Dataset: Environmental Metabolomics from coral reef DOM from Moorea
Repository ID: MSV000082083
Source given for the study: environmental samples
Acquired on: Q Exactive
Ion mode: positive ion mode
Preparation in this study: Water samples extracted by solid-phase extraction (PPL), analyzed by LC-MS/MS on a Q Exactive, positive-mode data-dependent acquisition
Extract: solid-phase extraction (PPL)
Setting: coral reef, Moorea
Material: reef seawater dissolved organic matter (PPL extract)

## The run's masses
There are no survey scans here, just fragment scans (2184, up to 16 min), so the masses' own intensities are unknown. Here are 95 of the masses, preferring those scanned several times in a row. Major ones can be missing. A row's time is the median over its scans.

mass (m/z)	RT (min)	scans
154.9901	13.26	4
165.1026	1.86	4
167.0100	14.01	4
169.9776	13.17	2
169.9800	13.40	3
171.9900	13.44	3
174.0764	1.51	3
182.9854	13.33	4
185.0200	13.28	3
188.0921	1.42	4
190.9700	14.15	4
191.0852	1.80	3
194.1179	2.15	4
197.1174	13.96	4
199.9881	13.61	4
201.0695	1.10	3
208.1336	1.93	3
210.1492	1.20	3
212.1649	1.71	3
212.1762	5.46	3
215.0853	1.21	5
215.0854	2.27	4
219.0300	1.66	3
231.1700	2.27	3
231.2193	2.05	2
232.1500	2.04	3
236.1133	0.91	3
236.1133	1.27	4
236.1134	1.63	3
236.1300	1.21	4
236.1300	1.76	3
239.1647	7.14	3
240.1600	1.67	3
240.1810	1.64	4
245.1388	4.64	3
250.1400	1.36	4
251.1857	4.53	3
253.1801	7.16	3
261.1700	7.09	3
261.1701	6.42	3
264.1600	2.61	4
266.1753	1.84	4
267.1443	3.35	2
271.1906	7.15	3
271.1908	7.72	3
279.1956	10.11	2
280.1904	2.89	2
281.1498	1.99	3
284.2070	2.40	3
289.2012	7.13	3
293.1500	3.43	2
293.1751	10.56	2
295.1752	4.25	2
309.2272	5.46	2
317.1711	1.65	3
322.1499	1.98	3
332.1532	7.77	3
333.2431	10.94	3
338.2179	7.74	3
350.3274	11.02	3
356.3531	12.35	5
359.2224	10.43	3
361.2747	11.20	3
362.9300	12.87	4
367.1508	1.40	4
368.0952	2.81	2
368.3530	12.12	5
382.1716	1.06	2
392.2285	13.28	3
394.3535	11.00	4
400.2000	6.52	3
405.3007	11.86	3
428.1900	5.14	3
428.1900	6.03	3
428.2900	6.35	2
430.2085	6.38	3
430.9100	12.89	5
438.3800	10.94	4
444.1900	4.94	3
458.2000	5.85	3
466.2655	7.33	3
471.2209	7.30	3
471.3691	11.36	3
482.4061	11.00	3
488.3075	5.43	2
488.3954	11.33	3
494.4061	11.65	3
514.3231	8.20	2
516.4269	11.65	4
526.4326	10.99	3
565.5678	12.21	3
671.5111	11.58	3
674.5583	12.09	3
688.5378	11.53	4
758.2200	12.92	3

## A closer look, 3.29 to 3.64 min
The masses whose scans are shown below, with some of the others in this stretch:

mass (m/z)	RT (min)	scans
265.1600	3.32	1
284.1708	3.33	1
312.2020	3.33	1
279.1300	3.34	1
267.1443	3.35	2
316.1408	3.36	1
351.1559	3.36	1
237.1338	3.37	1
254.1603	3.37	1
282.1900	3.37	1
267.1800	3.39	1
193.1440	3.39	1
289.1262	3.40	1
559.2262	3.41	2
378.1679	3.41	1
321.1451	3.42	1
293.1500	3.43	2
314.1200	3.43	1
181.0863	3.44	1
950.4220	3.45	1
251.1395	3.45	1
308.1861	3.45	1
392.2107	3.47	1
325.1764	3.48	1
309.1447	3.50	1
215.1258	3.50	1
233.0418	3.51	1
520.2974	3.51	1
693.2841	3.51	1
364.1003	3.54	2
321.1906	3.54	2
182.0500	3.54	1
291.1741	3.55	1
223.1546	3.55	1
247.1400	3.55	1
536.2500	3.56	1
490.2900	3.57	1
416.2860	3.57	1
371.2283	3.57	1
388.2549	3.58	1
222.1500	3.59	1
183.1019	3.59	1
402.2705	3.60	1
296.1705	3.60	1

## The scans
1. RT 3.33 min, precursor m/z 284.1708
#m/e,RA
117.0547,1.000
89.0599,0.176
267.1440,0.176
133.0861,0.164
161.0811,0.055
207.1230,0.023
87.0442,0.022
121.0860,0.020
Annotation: Tentatively COC(=O)COCCOCCOCCOCCO (C11H22O7, [M+NH4]+). Likely class: Carboxylic acids and derivatives.
Annotated peaks:
- 267.1440 C11H23O7+ (loss of NH3)
- 133.0861 C6H13O3+
- 117.0547 C5H9O3+
- 89.0599 C4H9O2+
Structure candidates for C11H22O7 [M+NH4]+, most likely first:
- COC(=O)COCCOCCOCCOCCO: 69%
- not listed: 31%

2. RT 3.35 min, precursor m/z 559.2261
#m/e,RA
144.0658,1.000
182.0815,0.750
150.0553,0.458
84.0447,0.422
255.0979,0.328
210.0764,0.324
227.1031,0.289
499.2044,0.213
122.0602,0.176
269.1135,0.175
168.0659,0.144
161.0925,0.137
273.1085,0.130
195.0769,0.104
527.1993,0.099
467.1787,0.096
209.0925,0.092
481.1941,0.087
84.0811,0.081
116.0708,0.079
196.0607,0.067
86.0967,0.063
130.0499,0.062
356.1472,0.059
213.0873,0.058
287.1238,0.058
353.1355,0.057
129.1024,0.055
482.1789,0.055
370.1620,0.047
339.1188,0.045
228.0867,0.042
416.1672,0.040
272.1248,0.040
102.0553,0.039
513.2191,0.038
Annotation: Ion C23H35N4O12+, likely [M+H]+ of C23H34N4O12; structure open.
Annotated peaks:
- 527.1993 C22H31N4O11+ (loss of CH4O)
- 499.2044 C21H31N4O10+ (loss of C2H4O2)
- 482.1789 C21H28N3O10+ (loss of C2H7NO2)
- 481.1941 C21H29N4O9+ (loss of C2H6O3)
- 467.1787 C20H27N4O9+ (loss of C3H8O3)
- 416.1672 C17H26N3O9+
- 370.1620 C16H24N3O7+
- 353.1355 C16H21N2O7+
- 339.1188 C15H19N2O7+
- 287.1238 C12H19N2O6+
- 273.1085 C11H17N2O6+
- 272.1248 C11H18N3O5+
- 269.1135 C12H17N2O5+
- 255.0979 C11H15N2O5+
- 228.0867 C10H14NO5+
- 227.1031 C10H15N2O4+
- 213.0873 C9H13N2O4+
- 210.0764 C10H12NO4+
- 209.0925 C10H13N2O3+
- 196.0607 C9H10NO4+
- 195.0769 C9H11N2O3+
- 182.0815 C9H12NO3+
- 168.0659 C8H10NO3+
- 161.0925 C6H13N2O3+
- 150.0553 C8H8NO2+
- 144.0658 C6H10NO3+
- 130.0499 C5H8NO3+
- 129.1024 C6H13N2O+
- 122.0602 C7H8NO+
- 116.0708 C5H10NO2+
- 86.0967 C5H12N+
- 84.0811 C5H10N+
- 84.0447 C4H6NO+

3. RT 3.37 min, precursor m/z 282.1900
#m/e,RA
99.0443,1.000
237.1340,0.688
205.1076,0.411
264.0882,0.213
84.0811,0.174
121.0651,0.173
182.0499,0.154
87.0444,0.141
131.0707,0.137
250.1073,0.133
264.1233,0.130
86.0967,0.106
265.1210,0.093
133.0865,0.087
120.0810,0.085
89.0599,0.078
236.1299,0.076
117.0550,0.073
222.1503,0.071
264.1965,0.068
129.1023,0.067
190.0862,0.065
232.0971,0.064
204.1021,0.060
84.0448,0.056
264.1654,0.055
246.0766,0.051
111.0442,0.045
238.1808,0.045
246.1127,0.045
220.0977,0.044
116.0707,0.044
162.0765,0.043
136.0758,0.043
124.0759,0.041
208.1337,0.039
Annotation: Fragments with one fitting formula: 133.0865 C6H13O3+, 129.1023 C6H13N2O+, 121.0651 C8H9O+, 120.0810 C8H10N+, 89.0599 C4H9O2+, 86.0967 C5H12N+, 84.0811 C5H10N+, 84.0448 C4H6NO+. Commonly read as 84.0811 (lysine or pipecolate immonium), though other structures fit.

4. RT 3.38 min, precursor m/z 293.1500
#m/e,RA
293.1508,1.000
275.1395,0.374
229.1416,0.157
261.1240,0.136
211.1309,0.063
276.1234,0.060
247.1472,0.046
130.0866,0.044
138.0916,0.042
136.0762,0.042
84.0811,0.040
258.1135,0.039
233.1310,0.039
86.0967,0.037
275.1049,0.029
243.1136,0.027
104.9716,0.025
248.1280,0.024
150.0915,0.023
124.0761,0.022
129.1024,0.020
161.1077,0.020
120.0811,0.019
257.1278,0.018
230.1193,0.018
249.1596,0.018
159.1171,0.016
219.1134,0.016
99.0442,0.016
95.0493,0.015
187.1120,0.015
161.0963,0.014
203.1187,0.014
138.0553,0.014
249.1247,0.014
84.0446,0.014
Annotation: Ion formula C15H21N2O4+; adduct and structure open.
Annotated peaks:
- 293.1508 precursor
- 276.1234 C15H18NO4+ (loss of NH3)
- 275.1395 C15H19N2O3+ (loss of H2O)
- 261.1240 C14H17N2O3+ (loss of CH4O)
- 258.1135 C15H16NO3+ (loss of H2O + NH3)
- 257.1278 C15H17N2O2+ (loss of 2 H2O)
- 249.1596 C14H21N2O2+ (loss of CO2)
- 248.1280 C14H18NO3+ (loss of CH3NO)
- 243.1136 C14H15N2O2+
- 219.1134 C12H15N2O2+ (loss of C3H6O2)
- 161.1077 C10H13N2+
- 159.1171 C12H15+
- 150.0915 C9H12NO+
- 138.0916 C8H12NO+
- 136.0762 C8H10NO+
- 130.0866 C6H12NO2+
- 129.1024 C6H13N2O+
- 124.0761 C7H10NO+
- 120.0811 C8H10N+
- 99.0442 C5H7O2+
- 86.0967 C5H12N+
- 84.0811 C5H10N+

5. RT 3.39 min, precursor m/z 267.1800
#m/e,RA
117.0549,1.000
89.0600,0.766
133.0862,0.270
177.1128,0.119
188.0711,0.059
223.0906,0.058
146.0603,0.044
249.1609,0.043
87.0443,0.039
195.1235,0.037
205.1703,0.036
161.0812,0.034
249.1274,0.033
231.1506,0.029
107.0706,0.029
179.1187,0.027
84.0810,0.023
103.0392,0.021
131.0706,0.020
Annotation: Ion C12H27O6+, likely [M+H]+ of C12H26O6; structure open. This scan alone may not settle the call.
Annotated peaks:
- 177.1128 C8H17O4+ (loss of C4H10O2)
- 133.0862 C6H13O3+
- 117.0549 C5H9O3+
- 89.0600 C4H9O2+

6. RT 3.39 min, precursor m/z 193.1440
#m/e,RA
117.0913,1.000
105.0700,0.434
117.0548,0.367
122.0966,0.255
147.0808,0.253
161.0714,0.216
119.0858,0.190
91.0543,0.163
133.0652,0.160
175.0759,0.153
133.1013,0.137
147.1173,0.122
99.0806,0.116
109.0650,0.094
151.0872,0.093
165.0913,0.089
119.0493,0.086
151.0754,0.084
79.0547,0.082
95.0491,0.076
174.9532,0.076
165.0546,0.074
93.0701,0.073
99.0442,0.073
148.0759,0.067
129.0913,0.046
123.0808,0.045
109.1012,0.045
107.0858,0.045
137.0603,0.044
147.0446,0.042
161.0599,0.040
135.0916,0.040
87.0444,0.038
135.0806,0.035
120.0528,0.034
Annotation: Ion C9H21O4+, likely [M+H]+ of C9H20O4; structure open.

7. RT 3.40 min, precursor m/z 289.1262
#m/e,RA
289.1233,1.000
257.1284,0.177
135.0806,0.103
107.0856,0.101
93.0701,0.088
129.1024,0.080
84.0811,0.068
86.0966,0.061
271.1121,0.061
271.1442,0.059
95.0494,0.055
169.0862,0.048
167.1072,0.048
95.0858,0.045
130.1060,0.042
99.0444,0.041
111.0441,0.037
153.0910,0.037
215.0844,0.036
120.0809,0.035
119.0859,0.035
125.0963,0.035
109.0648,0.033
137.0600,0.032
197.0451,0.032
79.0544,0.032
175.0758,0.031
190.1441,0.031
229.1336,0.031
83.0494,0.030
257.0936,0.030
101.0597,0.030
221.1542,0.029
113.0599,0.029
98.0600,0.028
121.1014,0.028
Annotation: Appears at about the same time as scan 1, and the two masses fit one molecule, C11H22O7, as [M+NH4]+ there and [M+Na]+ here. From this scan alone: Fragments with one fitting formula: 135.0806 C9H11O+, 129.1024 C6H13N2O+, 125.0963 C8H13O+, 121.1014 C9H13+, 120.0809 C8H10N+, 119.0859 C9H11+, 113.0599 C6H9O2+, 111.0441 C6H7O2+, 109.0648 C7H9O+, 107.0856 C8H11+, 101.0597 C5H9O2+, 99.0444 C5H7O2+, 95.0858 C7H11+, 95.0494 C6H7O+, 93.0701 C7H9+, 86.0966 C5H12N+, 84.0811 C5H10N+, 83.0494 C5H7O+, 79.0544 C6H7+. Commonly read as 120.0809 (phenylalanine immonium), 86.0966 (leucine or isoleucine immonium), 84.0811 (lysine or pipecolate immonium), though other structures fit.

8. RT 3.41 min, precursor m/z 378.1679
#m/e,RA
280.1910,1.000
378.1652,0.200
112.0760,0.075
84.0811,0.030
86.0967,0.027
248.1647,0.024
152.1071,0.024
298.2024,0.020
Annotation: Neutral losses: H3PO4 to 280.1910. Fragments with one fitting formula: 112.0760 C6H10NO+. Candidate ion formulas, none certain: C16H29NO7P+ 0.16.

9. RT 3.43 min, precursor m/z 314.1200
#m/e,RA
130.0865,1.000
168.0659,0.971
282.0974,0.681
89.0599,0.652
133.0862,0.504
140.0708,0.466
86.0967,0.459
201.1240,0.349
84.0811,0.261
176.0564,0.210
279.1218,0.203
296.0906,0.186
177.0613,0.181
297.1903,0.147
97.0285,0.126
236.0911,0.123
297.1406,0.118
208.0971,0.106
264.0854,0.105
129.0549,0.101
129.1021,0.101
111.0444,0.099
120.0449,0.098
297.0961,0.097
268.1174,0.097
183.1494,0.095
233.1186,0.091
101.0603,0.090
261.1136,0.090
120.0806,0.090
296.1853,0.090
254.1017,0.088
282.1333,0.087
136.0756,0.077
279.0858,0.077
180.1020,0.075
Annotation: Fragments with one fitting formula: 140.0708 C7H10NO2+, 133.0862 C6H13O3+, 130.0865 C6H12NO2+, 129.0549 C6H9O3+, 120.0806 C8H10N+, 111.0444 C6H7O2+, 101.0603 C5H9O2+, 97.0285 C5H5O2+, 89.0599 C4H9O2+, 86.0967 C5H12N+, 84.0811 C5H10N+. Commonly read as 133.0862 (polyethylene glycol unit), 89.0599 (polyethylene glycol unit), 86.0967 (leucine or isoleucine immonium), though other structures fit.

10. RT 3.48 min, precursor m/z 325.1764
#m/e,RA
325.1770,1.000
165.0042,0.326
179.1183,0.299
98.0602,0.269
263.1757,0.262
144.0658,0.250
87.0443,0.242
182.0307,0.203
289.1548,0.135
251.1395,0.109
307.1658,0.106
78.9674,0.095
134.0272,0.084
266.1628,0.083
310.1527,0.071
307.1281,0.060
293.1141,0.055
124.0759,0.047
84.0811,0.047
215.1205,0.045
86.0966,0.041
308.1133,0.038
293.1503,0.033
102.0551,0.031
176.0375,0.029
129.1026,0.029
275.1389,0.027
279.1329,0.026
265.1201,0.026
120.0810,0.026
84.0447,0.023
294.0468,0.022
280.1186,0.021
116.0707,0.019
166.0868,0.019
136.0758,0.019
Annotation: Best ion formula, uncertain: C16H25N2O5+. This scan alone may not settle the call.
Annotated peaks:
- 325.1770 precursor
- 310.1527 C15H22N2O5+•
- 307.1658 C16H23N2O4+ (loss of H2O)
- 293.1503 C15H21N2O4+ (loss of CH4O)
- 289.1548 C16H21N2O3+ (loss of 2 H2O)
- 280.1186 C14H18NO5+ (loss of C2H7N)
- 275.1389 C15H19N2O3+
- 266.1628 C14H22N2O3+•
- 263.1757 C15H23N2O2+ (loss of CH2O3)
- 251.1395 C13H19N2O3+ (loss of C3H6O2)
- 179.1183 C10H15N2O+
- 166.0868 C9H12NO2+
- 144.0658 C6H10NO3+
- 136.0758 C8H10NO+
- 129.1026 C6H13N2O+
- 124.0759 C7H10NO+
- 120.0810 C8H10N+
- 116.0707 C5H10NO2+
- 102.0551 C4H8NO2+
- 98.0602 C5H8NO+
- 87.0443 C4H7O2+
- 86.0966 C5H12N+
- 84.0811 C5H10N+
- 84.0447 C4H6NO+

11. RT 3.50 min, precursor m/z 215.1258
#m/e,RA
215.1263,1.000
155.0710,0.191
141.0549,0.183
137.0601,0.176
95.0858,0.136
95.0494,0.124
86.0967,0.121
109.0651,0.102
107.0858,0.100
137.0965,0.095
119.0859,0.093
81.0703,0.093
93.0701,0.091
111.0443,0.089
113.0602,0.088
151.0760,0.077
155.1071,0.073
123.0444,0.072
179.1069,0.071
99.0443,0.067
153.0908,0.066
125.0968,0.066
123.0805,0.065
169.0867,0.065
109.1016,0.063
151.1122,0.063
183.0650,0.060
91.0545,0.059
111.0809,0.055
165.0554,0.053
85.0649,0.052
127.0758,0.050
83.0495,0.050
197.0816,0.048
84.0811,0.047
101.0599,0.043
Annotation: Fragments with one fitting formula: 169.0867 C9H13O3+, 155.0710 C8H11O3+, 141.0549 C7H9O3+, 86.0967 C5H12N+, 84.0811 C5H10N+. Commonly read as 86.0967 (leucine or isoleucine immonium), 84.0811 (lysine or pipecolate immonium), though other structures fit.

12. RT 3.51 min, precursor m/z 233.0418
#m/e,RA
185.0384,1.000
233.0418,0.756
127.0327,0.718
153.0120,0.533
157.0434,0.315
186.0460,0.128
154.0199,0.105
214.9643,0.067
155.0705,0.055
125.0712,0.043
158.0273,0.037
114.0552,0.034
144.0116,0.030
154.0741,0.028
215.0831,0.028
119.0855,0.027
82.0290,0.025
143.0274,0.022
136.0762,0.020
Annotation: Neutral losses: CH4S to 185.0384. Candidate ion formulas, none certain: C8H13N2O2S2+ 0.43.

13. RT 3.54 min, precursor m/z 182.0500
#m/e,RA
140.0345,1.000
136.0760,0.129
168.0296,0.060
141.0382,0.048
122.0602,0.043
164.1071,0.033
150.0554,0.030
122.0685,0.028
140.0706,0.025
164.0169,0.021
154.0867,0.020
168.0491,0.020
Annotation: Fragments with one fitting formula: 136.0760 C8H10NO+.

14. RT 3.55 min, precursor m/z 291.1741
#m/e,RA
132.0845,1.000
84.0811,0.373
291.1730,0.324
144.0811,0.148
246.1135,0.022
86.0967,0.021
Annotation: Ion C13H27N2O3S+, likely [M+H]+ of C13H26N2O3S; structure open.
Annotated peaks:
- 291.1730 precursor
- 144.0811 C10H10N+
- 132.0845 C6H14NS+
- 84.0811 C5H10N+

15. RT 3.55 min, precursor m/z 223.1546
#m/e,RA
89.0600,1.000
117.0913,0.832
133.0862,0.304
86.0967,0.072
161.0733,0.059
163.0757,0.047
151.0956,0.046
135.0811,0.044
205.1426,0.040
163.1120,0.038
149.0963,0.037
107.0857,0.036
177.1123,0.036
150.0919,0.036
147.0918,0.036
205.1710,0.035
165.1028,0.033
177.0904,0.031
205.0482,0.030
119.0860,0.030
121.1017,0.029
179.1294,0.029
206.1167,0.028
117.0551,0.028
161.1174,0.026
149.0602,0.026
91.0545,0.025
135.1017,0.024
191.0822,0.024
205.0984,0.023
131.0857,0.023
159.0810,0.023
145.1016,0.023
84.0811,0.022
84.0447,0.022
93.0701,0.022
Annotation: Tentatively 3,6,9,12-Tetraoxatetradecan-1-ol, CCOCCOCCOCCOCCO (C10H22O5, [M+H]+).
Annotated peaks:
- 135.0811 C9H11O+
- 133.0862 C6H13O3+ (loss of C4H10O2)
- 117.0913 C6H13O2+
- 89.0600 C4H9O2+
Structure candidates for C10H22O5 [M+H]+, most likely first:
- 3,6,9,12-Tetraoxatetradecan-1-ol, CCOCCOCCOCCOCCO: 56%
- not listed: 44%

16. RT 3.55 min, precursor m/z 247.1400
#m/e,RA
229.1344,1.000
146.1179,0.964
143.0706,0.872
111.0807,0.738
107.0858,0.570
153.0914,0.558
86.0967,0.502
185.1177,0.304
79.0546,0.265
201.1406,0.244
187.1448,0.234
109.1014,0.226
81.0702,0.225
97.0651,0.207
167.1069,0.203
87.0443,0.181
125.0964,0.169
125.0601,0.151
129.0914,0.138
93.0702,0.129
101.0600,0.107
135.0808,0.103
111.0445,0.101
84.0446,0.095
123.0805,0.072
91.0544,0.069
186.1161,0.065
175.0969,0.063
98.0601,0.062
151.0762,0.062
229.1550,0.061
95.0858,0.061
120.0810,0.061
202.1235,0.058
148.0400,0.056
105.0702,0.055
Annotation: Fragments with one fitting formula: 146.1179 C7H16NO2+, 125.0964 C8H13O+, 123.0805 C8H11O+, 120.0810 C8H10N+, 111.0807 C7H11O+, 109.1014 C8H13+, 107.0858 C8H11+, 98.0601 C5H8NO+, 93.0702 C7H9+, 91.0544 C7H7+, 87.0443 C4H7O2+, 86.0967 C5H12N+, 84.0446 C4H6NO+. Commonly read as 86.0967 (leucine or isoleucine immonium), though other structures fit.

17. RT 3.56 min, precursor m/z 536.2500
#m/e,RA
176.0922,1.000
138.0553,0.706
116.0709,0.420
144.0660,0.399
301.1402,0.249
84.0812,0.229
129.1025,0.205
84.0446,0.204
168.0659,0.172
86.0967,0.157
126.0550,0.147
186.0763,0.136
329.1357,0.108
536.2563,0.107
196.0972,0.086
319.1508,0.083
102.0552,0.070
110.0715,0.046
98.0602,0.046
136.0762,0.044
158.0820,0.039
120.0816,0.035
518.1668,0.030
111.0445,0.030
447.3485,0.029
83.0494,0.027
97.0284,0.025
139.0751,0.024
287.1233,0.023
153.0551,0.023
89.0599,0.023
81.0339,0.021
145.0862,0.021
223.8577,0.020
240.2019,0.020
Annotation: Fragments with one fitting formula: 168.0659 C8H10NO3+, 144.0660 C6H10NO3+, 138.0553 C7H8NO2+, 129.1025 C6H13N2O+, 126.0550 C6H8NO2+, 116.0709 C5H10NO2+, 102.0552 C4H8NO2+, 86.0967 C5H12N+, 84.0812 C5H10N+, 84.0446 C4H6NO+. Commonly read as 86.0967 (leucine or isoleucine immonium), 84.0812 (lysine or pipecolate immonium), 84.0446 (glutamate or glutamine fragment), though other structures fit.

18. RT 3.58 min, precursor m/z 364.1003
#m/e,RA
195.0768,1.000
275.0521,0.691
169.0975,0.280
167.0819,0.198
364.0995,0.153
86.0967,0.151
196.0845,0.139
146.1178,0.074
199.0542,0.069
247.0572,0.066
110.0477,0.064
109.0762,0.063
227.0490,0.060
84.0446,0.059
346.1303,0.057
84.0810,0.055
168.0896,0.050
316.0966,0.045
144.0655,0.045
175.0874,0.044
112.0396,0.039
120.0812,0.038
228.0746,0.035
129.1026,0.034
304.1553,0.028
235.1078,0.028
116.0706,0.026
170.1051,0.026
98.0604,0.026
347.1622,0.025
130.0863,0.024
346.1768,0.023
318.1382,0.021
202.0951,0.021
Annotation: Fragments with one fitting formula: 169.0975 C8H13N2O2+, 167.0819 C8H11N2O2+, 146.1178 C7H16NO2+, 109.0762 C6H9N2+, 86.0967 C5H12N+, 84.0810 C5H10N+, 84.0446 C4H6NO+. Commonly read as 86.0967 (leucine or isoleucine immonium), though other structures fit. Candidate ion formulas, none certain: C13H22N3O5S2+ 0.34.

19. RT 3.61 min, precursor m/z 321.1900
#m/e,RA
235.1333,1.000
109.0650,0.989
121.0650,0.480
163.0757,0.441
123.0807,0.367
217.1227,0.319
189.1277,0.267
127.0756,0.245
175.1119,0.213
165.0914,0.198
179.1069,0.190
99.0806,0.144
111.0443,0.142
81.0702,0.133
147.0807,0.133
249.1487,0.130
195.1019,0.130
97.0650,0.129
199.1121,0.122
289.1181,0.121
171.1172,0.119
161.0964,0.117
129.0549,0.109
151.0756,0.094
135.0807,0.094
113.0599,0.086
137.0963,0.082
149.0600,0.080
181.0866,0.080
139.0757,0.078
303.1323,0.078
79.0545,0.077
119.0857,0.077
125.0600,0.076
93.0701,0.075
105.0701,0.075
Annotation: Ion C15H29O7+, likely [M+H]+ of C15H28O7; structure open.
Annotated peaks:
- 249.1487 C15H21O3+
- 235.1333 C14H19O3+
- 217.1227 C14H17O2+
- 189.1277 C13H17O+
- 175.1119 C12H15O+
- 171.1172 C13H15+
- 165.0914 C10H13O2+
- 163.0757 C10H11O2+
- 161.0964 C11H13O+
- 151.0756 C9H11O2+
- 149.0600 C9H9O2+
- 147.0807 C10H11O+
- 139.0757 C8H11O2+
- 137.0963 C9H13O+
- 135.0807 C9H11O+
- 129.0549 C6H9O3+
- 127.0756 C7H11O2+
- 125.0600 C7H9O2+
- 123.0807 C8H11O+
- 121.0650 C8H9O+
- 119.0857 C9H11+
- 113.0599 C6H9O2+
- 111.0443 C6H7O2+
- 109.0650 C7H9O+
- 105.0701 C8H9+
- 99.0806 C6H11O+
- 97.0650 C6H9O+
- 93.0701 C7H9+
- 81.0702 C6H9+
- 79.0545 C6H7+

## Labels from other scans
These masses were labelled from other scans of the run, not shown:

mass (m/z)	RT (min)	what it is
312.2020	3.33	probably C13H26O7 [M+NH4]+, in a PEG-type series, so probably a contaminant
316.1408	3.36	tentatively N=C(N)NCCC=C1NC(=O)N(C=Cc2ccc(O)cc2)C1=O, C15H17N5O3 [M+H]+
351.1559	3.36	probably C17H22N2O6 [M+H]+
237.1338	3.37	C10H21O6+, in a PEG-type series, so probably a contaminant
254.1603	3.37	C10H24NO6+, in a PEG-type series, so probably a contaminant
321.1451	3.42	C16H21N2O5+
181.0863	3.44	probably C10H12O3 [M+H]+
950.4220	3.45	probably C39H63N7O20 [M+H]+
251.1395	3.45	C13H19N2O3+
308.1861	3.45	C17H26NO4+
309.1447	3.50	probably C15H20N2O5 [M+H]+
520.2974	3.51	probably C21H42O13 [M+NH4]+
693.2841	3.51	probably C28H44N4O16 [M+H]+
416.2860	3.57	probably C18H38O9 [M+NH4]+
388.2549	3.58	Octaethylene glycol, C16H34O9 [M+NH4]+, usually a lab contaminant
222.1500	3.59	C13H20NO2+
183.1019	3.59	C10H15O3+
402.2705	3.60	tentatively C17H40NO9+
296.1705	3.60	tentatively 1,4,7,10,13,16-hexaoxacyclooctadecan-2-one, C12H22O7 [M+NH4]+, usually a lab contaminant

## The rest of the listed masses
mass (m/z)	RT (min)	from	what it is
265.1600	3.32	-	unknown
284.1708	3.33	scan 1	tentatively COC(=O)COCCOCCOCCOCCO, C11H22O7 [M+NH4]+, usually a lab contaminant
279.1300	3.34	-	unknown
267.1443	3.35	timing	probably [M+H]+ of the molecule that gives 284.1708 (tentatively COC(=O)COCCOCCOCCOCCO), usually a lab contaminant
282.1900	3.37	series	probably an ethoxylated polymer, one of a series 44.026 Da apart in neutral mass
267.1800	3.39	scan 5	probably C12H26O6 [M+H]+
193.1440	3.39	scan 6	probably C9H20O4 [M+H]+
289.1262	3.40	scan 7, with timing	probably [M+Na]+ of the molecule that gives 284.1708 (tentatively COC(=O)COCCOCCOCCOCCO), usually a lab contaminant
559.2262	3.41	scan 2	probably C23H34N4O12 [M+H]+
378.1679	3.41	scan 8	unknown
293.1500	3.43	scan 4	C15H21N2O4+
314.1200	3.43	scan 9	unknown
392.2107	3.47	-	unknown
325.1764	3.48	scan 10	tentatively C16H25N2O5+
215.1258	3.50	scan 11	unknown
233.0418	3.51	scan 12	unknown
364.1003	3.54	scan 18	unknown
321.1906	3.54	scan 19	probably C15H28O7 [M+H]+
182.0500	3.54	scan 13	unknown
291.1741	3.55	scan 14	probably C13H26N2O3S [M+H]+
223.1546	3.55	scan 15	tentatively 3,6,9,12-Tetraoxatetradecan-1-ol, C10H22O5 [M+H]+, usually a lab contaminant
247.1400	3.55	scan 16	unknown
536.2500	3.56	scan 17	unknown
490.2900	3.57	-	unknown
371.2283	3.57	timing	probably [M+H]+ of the molecule that gives 388.2549 (Octaethylene glycol), usually a lab contaminant

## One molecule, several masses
- At 3.33 min, 3 masses probably come from one molecule, tentatively COC(=O)COCCOCCOCCOCCO (C11H22O7), usually a lab contaminant: 284.1708 [M+NH4]+, 267.1443 [M+H]+ and 289.1262 [M+Na]+.
- At 3.58 min, 2 masses probably come from one molecule, Octaethylene glycol (C16H34O9), usually a lab contaminant: 388.2549 [M+NH4]+ and 371.2283 [M+H]+.